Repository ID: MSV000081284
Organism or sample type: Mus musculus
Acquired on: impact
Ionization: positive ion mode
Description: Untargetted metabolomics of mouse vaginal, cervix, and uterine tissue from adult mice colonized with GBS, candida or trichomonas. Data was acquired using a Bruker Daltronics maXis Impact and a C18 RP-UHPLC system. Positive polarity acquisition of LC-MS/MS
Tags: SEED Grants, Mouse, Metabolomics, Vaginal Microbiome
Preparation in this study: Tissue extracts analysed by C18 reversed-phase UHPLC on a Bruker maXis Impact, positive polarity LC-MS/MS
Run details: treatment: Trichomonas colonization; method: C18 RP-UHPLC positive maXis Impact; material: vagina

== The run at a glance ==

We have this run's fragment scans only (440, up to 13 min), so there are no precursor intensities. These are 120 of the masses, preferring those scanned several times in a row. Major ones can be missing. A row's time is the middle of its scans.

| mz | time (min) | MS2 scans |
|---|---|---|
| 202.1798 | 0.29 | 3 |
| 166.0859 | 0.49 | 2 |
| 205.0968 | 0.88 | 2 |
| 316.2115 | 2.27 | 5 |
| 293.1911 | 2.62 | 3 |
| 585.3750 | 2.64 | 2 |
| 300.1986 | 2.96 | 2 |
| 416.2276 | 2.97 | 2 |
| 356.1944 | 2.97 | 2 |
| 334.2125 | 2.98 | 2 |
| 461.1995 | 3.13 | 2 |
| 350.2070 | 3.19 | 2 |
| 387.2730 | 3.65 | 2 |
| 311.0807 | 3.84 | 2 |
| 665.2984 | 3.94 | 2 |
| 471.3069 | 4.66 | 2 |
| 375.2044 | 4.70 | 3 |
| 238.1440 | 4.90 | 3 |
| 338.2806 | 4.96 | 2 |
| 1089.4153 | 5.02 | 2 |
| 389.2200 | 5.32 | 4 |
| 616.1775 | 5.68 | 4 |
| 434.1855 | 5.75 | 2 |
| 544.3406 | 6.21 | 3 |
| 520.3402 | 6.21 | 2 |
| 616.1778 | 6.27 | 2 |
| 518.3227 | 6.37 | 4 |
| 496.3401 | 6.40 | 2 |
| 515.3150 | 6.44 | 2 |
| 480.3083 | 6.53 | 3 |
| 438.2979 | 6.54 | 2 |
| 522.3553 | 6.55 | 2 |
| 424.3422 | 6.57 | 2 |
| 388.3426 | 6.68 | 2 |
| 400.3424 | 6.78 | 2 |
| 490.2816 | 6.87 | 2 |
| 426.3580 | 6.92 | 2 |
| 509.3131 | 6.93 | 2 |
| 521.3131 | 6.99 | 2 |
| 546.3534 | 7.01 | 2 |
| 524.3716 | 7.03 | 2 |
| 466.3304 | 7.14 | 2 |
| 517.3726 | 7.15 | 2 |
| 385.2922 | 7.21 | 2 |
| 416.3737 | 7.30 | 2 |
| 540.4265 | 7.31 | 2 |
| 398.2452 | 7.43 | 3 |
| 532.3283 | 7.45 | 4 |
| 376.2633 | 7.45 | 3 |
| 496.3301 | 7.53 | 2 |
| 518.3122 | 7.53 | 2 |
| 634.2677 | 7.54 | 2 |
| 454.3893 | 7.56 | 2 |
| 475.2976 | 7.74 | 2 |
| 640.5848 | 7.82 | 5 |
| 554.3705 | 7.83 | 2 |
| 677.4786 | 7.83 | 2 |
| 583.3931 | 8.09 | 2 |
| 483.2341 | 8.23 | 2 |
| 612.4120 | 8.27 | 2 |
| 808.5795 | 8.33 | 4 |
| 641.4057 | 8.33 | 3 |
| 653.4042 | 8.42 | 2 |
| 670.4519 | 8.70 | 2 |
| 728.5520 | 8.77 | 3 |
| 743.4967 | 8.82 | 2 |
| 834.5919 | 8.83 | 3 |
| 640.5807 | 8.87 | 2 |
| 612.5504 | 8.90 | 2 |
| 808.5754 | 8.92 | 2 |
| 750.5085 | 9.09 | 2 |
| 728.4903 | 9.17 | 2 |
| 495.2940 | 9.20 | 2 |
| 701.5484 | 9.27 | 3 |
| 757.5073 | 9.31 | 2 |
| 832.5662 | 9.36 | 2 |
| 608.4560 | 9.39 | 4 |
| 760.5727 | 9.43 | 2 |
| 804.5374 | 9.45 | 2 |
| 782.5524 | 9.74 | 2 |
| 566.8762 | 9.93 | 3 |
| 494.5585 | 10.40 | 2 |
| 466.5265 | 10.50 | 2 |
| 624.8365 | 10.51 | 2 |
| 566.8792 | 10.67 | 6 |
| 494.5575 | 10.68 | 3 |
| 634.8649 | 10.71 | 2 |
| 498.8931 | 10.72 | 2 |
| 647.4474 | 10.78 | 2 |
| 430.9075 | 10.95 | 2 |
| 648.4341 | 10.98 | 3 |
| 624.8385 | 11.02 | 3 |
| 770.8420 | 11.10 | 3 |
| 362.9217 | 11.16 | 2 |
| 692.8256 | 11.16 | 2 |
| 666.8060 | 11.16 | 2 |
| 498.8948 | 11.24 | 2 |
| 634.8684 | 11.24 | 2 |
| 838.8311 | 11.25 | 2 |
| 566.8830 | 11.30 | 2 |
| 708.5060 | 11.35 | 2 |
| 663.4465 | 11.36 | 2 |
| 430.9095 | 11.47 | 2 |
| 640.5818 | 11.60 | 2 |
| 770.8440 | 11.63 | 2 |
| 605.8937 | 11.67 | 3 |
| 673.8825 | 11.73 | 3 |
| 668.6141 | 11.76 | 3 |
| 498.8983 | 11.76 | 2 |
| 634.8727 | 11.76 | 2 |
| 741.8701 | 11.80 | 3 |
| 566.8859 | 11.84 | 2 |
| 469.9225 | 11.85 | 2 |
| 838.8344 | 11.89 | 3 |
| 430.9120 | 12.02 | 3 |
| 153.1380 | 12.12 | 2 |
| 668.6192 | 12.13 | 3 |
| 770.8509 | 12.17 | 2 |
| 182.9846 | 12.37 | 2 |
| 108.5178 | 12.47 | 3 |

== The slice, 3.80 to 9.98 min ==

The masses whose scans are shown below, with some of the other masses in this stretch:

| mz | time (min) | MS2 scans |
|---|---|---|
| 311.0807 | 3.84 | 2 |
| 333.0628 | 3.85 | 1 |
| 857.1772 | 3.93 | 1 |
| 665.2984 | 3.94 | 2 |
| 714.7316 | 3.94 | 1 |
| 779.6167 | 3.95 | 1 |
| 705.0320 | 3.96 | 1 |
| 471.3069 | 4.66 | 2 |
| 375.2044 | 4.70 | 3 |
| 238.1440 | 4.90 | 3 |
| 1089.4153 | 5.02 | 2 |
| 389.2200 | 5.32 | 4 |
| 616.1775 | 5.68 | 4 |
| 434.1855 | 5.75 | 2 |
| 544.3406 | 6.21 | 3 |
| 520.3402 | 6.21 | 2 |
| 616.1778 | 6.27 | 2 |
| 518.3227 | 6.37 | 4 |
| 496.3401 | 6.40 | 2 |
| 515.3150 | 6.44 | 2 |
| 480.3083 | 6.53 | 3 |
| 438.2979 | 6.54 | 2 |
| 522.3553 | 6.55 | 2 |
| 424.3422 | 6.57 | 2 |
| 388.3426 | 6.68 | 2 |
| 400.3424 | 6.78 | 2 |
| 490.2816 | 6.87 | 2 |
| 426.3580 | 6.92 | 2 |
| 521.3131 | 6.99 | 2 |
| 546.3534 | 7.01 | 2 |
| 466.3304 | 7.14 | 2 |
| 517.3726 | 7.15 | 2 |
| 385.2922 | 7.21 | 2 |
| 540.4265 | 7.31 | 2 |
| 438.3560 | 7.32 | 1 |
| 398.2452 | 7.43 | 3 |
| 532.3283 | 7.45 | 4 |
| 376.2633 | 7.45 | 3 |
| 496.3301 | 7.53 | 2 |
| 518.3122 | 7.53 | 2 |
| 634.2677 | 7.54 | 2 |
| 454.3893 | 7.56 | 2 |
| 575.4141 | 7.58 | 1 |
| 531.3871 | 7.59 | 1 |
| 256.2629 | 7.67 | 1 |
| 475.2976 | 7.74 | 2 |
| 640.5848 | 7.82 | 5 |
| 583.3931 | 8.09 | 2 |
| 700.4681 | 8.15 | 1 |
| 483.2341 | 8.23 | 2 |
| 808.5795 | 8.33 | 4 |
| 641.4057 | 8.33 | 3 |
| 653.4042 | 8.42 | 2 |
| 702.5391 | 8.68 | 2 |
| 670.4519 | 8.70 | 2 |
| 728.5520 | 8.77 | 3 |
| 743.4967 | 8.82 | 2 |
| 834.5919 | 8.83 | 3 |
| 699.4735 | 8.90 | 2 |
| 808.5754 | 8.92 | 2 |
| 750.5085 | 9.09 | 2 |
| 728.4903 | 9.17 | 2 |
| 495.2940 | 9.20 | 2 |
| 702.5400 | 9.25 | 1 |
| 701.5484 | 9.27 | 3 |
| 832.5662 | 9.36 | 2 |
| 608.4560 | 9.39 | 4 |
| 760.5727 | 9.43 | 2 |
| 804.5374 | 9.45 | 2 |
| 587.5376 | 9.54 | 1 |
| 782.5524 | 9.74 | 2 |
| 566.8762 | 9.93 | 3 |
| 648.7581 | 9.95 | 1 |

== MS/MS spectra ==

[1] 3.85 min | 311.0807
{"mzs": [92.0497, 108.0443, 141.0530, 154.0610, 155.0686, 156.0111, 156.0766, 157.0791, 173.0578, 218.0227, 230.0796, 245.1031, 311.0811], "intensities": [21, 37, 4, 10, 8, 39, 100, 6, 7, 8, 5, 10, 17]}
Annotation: Likely Sulfadimethoxine, COc1cc(NS(=O)(=O)c2ccc(N)cc2)nc(OC)n1 (C12H14N4O4S, [M+H]+). Estimated probability 0.79.
Ranked candidates for C12H14N4O4S [M+H]+: Sulfadimethoxine, COc1cc(NS(=O)(=O)c2ccc(N)cc2)nc(OC)n1, p=0.79 | sulphamoprine, COc1cc(OC)nc(NS(=O)(=O)c2ccc(N)cc2)n1, p=0.09 | Sulfadoxine, COc1ncnc(NS(=O)(=O)c2ccc(N)cc2)c1OC, p=0.05 | not listed, p=0.07
Annotated peaks: 311.0811 = precursor | 245.1031 = C12H13N4O2+ (loss of H2O2S) | 218.0227 = C6H8N3O4S+ (*S(=O)(=O)Nc1cc(OC)nc(OC)n1) | 156.0766 = C6H10N3O2+ (*Nc1cc(OC)nc(OC)n1) | 156.0111 = C6H6NO2S+ (*S(=O)(=O)c1ccc(N)cc1) | 154.0610 = C6H8N3O2+ (*Nc1cc(OC)nc(OC)n1) | 108.0443 = C6H6NO+ | 92.0497 = C6H6N+ (*c1ccc(N)cc1)

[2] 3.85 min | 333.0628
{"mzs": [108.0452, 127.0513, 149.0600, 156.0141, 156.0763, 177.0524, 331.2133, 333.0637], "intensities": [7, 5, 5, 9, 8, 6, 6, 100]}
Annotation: Elutes with scan 1, and the two masses fit one molecule, C12H14N4O4S, as [M+H]+ there and [M+Na]+ here. Likely Sulfadimethoxine, COc1cc(NS(=O)(=O)c2ccc(N)cc2)nc(OC)n1 (C12H14N4O4S, [M+Na]+). Estimated probability 0.80.
Ranked candidates for C12H14N4O4S [M+Na]+: Sulfadimethoxine, COc1cc(NS(=O)(=O)c2ccc(N)cc2)nc(OC)n1, p=0.80 | not listed, p=0.20
Annotated peaks: 333.0637 = precursor | 177.0524 = C8H10NaO3+ (loss of C4H4N4OS) | 156.0763 = C6H10N3O2+ (*Nc1cc(OC)nc(OC)n1) | 149.0600 = C9H9O2+ (loss of C3H5N4NaO2S) | 108.0452 = C6H6NO+

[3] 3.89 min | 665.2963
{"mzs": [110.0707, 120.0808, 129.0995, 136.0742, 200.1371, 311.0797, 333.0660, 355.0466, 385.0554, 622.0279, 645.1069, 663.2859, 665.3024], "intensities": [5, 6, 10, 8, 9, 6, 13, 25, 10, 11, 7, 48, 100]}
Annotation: Small ions: 120.0808 C8H10N+, 110.0707 C5H8N3+.

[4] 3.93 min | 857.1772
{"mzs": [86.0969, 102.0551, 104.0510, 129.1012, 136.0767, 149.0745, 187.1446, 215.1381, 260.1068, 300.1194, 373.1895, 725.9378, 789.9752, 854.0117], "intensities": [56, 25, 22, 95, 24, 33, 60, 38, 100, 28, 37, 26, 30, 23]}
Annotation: Small ions: 102.0551 C4H8NO2+, 86.0969 C5H12N+. Possible markers: 86.0969 (leucine or isoleucine immonium).

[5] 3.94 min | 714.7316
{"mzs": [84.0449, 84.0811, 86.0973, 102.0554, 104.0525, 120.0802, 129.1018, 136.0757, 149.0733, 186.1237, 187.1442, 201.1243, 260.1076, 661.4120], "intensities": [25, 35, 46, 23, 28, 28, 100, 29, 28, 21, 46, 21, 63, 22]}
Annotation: Small ions: 136.0757 C8H10NO+, 120.0802 C8H10N+, 102.0554 C4H8NO2+, 84.0811 C5H10N+, 84.0449 C4H6NO+. Possible markers: 136.0757 (tyrosine immonium), 120.0802 (phenylalanine immonium), 84.0811 (lysine or pipecolate immonium).

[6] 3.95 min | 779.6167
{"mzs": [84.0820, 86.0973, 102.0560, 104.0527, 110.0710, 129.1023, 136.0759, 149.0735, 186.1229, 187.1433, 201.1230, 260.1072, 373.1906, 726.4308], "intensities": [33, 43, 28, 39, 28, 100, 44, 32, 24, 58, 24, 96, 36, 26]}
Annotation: Small ions: 136.0759 C8H10NO+, 129.1023 C6H13N2O+, 110.0710 C5H8N3+. Possible markers: 136.0759 (tyrosine immonium), 110.0710 (histidine immonium).

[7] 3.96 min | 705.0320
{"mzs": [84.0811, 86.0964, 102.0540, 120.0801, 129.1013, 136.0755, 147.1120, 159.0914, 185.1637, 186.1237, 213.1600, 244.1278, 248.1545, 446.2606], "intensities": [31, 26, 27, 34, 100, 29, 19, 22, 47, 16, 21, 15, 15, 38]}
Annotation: Small ions: 159.0914 C10H11N2+, 147.1120 C6H15N2O2+, 120.0801 C8H10N+, 102.0540 C4H8NO2+, 86.0964 C5H12N+, 84.0811 C5H10N+. Possible markers: 159.0914 (tryptophan immonium), 120.0801 (phenylalanine immonium), 86.0964 (leucine or isoleucine immonium).

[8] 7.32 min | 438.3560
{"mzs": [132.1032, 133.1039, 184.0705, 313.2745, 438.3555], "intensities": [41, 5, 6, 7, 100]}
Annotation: Best ion formula, uncertain: C24H49NNaO4+. A better scan would help confirm this.

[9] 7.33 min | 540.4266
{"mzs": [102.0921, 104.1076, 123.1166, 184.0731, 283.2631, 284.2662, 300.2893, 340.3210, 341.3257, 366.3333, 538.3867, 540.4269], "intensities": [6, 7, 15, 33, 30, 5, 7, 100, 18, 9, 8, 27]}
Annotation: Small ions: 123.1166 C9H15+, 104.1076 C5H14NO+, 102.0921 C5H12NO+.

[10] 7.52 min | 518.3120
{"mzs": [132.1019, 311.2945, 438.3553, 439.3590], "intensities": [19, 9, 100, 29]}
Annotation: Likely formula C24H49NO7S ([M+Na]+, ion C24H49NNaO7S+). Estimated probability 0.89.
Ranked candidates for C24H49NO7S [M+Na]+: CCCCCCCCCCCCCCCCCC(=O)OCCN(CCO)CCOS(=O)(=O)O (in silico), p=0.21 | not listed, p=0.79
Annotated peaks: 438.3553 = C24H49NNaO4+ (loss of SO3) | 311.2945 = C20H39O2+ | 132.1019 = C6H14NO2+

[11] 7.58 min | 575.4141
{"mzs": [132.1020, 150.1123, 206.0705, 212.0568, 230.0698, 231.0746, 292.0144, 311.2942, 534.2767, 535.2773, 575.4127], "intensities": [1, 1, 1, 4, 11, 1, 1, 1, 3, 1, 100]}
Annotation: Best ion formula, uncertain: C29H60NaO9+. This ion alone may not settle the call.

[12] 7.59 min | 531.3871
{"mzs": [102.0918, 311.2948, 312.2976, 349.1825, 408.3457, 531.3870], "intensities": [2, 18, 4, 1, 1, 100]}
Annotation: Likely formula C27H56O8 ([M+Na]+, ion C27H56NaO8+). Estimated probability 0.71. Likely class: Organooxygen compounds. This ion alone may not settle the call.
Annotated peaks: 531.3870 = precursor | 349.1825 = C14H30NaO8+ (loss of C13H26) | 311.2948 = C20H39O2+

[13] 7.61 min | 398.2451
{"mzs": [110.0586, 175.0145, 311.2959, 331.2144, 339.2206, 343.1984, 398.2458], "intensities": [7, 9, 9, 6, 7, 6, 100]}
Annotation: Ion formula C26H33NNaO+; adduct and structure open. This ion alone may not settle the call.

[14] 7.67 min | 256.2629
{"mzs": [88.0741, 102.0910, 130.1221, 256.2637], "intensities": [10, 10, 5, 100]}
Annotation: Likely formula C16H33NO ([M+H]+, ion C16H34NO+). Estimated probability 0.99.
Ranked candidates for C16H33NO [M+H]+: Palmitamide, CCCCCCCCCCCCCCCC(N)=O, p=0.10 | N-ethyltetradecanamide, CCCCCCCCCCCCCC(=O)NCC, p=0.05 | N-methylpentadecanamide, CCCCCCCCCCCCCCC(=O)NC, p=0.05 | not listed, p=0.80
Annotated peaks: 256.2637 = precursor | 130.1221 = C7H16NO+ (loss of C9H18) | 102.0910 = C5H12NO+ (loss of C11H22)

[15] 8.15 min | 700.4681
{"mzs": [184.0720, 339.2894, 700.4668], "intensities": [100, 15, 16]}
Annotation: Best ion formula, uncertain: C36H72KNO7P+. This ion alone may not settle the call. Estimated probability 0.78.
Annotated peaks: 700.4668 = precursor | 339.2894 = C21H39O3+

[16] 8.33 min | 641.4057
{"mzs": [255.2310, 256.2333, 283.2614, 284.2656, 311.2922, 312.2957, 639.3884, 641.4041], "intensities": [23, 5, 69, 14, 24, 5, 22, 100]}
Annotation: Best ion formula, uncertain: C36H58NaO8+. A better scan would help confirm this. Estimated probability 0.57.
Annotated peaks: 641.4041 = precursor | 283.2614 = C18H35O2+ | 255.2310 = C16H31O2+

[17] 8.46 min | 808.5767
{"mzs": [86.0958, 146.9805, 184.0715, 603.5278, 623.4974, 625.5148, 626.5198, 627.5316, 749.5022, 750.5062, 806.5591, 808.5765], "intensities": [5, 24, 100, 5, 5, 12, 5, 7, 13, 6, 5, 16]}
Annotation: Best ion formula, uncertain: C46H81NO8P+. What was isolated is the M+2 isotope of that ion.

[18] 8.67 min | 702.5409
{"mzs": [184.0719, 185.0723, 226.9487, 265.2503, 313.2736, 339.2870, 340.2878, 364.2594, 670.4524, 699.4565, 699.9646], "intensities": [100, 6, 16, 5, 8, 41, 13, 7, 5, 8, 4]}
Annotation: Ion formula C39H77NO7P+; adduct and structure open. A better scan would help confirm this. Estimated probability 0.92.
Annotated peaks: 364.2594 = C18H39NO4P+ | 313.2736 = C19H37O3+

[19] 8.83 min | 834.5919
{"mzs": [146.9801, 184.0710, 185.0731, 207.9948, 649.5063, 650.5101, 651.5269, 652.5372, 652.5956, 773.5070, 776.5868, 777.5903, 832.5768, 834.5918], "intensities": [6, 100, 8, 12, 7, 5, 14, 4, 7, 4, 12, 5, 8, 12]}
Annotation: Best ion formula, uncertain: C48H83NO8P+. What was isolated is the M+2 isotope of that ion.

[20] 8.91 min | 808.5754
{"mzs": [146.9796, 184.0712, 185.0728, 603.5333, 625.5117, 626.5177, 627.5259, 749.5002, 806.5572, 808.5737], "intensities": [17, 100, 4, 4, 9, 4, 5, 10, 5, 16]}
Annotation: Best ion formula, uncertain: C46H81NO8P+. What was isolated is the M+2 isotope of that ion.

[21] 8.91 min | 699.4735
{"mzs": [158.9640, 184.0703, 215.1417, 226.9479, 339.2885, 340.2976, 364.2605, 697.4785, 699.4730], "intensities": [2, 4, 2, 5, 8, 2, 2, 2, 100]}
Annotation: Best ion formula, uncertain: C37H68N2O8P+.
Annotated peaks: 699.4730 = precursor | 364.2605 = C18H39NO4P+ | 339.2885 = C21H39O3+ | 215.1417 = C15H19O+

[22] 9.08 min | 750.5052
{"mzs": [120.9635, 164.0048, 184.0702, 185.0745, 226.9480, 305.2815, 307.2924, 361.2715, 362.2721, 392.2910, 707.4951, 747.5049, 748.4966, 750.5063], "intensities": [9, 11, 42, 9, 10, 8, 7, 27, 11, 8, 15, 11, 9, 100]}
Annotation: Best ion formula, uncertain: C40H74NNaO8P+. Estimated probability 0.80. Likely class: Glycerophospholipids.
Annotated peaks: 750.5063 = precursor | 707.4951 = C39H73NaO7P+ (loss of HNCO) | 305.2815 = C19H38NaO+

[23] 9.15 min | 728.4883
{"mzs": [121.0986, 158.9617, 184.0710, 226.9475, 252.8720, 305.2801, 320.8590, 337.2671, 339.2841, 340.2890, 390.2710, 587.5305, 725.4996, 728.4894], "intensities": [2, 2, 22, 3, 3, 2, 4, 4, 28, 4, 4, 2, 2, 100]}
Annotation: Best ion formula, uncertain: C39H71NO9P+. A better scan would help confirm this.

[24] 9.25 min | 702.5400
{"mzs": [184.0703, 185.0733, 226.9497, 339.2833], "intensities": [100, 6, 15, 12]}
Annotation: Best ion formula, uncertain: C39H77NO7P+. A better scan would help confirm this.

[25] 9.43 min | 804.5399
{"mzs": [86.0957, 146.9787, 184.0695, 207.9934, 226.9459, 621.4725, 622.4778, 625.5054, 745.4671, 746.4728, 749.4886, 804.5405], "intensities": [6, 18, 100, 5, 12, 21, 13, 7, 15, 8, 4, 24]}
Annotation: Neutral losses: C3H9N to 745.4671. Small ions: 86.0957 C5H12N+.

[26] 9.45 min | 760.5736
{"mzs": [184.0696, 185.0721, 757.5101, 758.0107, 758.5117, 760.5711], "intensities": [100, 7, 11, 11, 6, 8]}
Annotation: Best ion formula, uncertain: C42H81NO8P+. What was isolated is the M+2 isotope of that ion.

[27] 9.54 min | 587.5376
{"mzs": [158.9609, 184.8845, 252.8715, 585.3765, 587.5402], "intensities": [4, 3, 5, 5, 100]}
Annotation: Likely inorganic or metal-containing ion. Estimated probability 0.65.

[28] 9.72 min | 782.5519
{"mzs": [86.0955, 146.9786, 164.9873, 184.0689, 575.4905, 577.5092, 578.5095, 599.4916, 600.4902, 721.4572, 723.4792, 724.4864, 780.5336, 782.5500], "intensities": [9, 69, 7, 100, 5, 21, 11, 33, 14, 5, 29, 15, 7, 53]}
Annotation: Neutral losses: C3H9N to 723.4792. Small ions: 86.0955 C5H12N+.

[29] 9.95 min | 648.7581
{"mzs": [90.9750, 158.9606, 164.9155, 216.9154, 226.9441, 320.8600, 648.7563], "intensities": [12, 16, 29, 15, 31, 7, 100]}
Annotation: Likely inorganic or metal-containing ion. Estimated probability 0.80.

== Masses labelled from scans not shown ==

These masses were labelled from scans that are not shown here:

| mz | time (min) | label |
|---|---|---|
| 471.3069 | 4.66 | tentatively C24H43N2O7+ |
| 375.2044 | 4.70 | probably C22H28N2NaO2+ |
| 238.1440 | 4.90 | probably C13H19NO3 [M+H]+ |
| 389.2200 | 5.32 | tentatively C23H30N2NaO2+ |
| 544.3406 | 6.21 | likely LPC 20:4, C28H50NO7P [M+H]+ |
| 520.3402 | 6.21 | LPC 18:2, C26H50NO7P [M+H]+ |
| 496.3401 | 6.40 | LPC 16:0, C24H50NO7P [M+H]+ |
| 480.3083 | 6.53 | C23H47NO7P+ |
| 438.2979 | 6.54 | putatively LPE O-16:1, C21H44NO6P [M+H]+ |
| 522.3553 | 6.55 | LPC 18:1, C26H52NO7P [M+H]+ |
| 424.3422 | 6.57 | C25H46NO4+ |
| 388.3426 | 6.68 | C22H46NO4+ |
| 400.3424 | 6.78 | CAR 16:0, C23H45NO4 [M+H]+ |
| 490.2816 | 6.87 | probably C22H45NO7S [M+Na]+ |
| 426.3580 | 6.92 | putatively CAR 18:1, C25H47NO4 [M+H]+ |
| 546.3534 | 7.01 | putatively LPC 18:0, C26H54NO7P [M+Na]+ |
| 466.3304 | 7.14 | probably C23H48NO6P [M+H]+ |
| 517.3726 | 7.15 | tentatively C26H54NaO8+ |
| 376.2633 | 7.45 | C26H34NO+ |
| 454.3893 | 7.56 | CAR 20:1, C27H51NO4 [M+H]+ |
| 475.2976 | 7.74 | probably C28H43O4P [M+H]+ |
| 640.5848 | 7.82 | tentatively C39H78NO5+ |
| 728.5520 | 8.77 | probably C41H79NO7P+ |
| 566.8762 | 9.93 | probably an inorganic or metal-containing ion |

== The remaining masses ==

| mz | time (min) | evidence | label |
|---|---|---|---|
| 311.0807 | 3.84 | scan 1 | likely Sulfadimethoxine, C12H14N4O4S [M+H]+, often an added standard |
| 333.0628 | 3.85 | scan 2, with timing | probably [M+Na]+ of the molecule that gives 311.0807 (likely Sulfadimethoxine), often an added standard |
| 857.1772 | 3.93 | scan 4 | unknown |
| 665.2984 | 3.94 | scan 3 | unknown |
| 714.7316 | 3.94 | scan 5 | unknown |
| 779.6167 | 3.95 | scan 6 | unknown |
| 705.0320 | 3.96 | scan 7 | unknown |
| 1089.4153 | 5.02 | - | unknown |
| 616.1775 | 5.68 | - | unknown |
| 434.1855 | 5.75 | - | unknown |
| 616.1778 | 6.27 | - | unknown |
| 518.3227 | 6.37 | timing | probably [M+Na]+ of the molecule that gives 496.3401 (LPC 16:0) |
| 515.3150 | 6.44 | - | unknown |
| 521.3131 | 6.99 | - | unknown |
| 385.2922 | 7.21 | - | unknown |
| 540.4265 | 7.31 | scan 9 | unknown |
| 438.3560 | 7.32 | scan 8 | tentatively C24H49NNaO4+ |
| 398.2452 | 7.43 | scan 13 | probably C26H33NNaO+ |
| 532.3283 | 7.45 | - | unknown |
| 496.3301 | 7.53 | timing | probably [M+H]+ of the molecule that gives 518.3122 (C24H49NO7S) |
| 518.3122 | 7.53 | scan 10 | probably C24H49NO7S [M+Na]+ |
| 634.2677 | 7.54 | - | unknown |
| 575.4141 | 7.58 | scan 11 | tentatively C29H60NaO9+ |
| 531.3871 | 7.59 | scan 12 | probably C27H56O8 [M+Na]+ |
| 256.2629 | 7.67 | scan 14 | probably C16H33NO [M+H]+ |
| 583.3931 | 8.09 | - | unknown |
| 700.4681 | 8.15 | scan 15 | tentatively C36H72KNO7P+ |
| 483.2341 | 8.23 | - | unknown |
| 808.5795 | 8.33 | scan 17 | perhaps an isotope peak of C46H81NO8P+ |
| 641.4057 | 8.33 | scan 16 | tentatively C36H58NaO8+ |
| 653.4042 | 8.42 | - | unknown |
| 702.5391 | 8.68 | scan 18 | probably C39H77NO7P+ |
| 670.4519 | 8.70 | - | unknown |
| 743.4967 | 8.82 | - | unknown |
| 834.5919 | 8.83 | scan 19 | perhaps an isotope peak of C48H83NO8P+ |
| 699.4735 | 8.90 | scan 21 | tentatively C37H68N2O8P+ |
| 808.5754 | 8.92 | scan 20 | perhaps an isotope peak of C46H81NO8P+ |
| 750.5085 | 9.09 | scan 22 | tentatively C40H74NNaO8P+ |
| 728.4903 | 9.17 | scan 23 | tentatively C39H71NO9P+ |
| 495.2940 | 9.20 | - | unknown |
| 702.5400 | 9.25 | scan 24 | tentatively C39H77NO7P+ |
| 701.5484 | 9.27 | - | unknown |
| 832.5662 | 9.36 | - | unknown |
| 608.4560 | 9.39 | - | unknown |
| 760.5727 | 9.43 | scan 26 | perhaps an isotope peak of C42H81NO8P+ |
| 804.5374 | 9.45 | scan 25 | unknown |
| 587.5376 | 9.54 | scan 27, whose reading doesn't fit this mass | unknown |
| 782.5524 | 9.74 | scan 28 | unknown |
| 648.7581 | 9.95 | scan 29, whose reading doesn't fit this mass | unknown |

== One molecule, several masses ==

- At 3.84 min, 2 masses probably come from one molecule, likely Sulfadimethoxine (C12H14N4O4S), often an added standard: 311.0807 [M+H]+ and 333.0628 [M+Na]+.
- At 6.40 min, 2 masses probably come from one molecule, LPC 16:0 (C24H50NO7P): 496.3401 [M+H]+ and 518.3227 [M+Na]+.
- At 7.53 min, 2 masses probably come from one molecule, C24H49NO7S: 518.3122 [M+Na]+ and 496.3301 [M+H]+.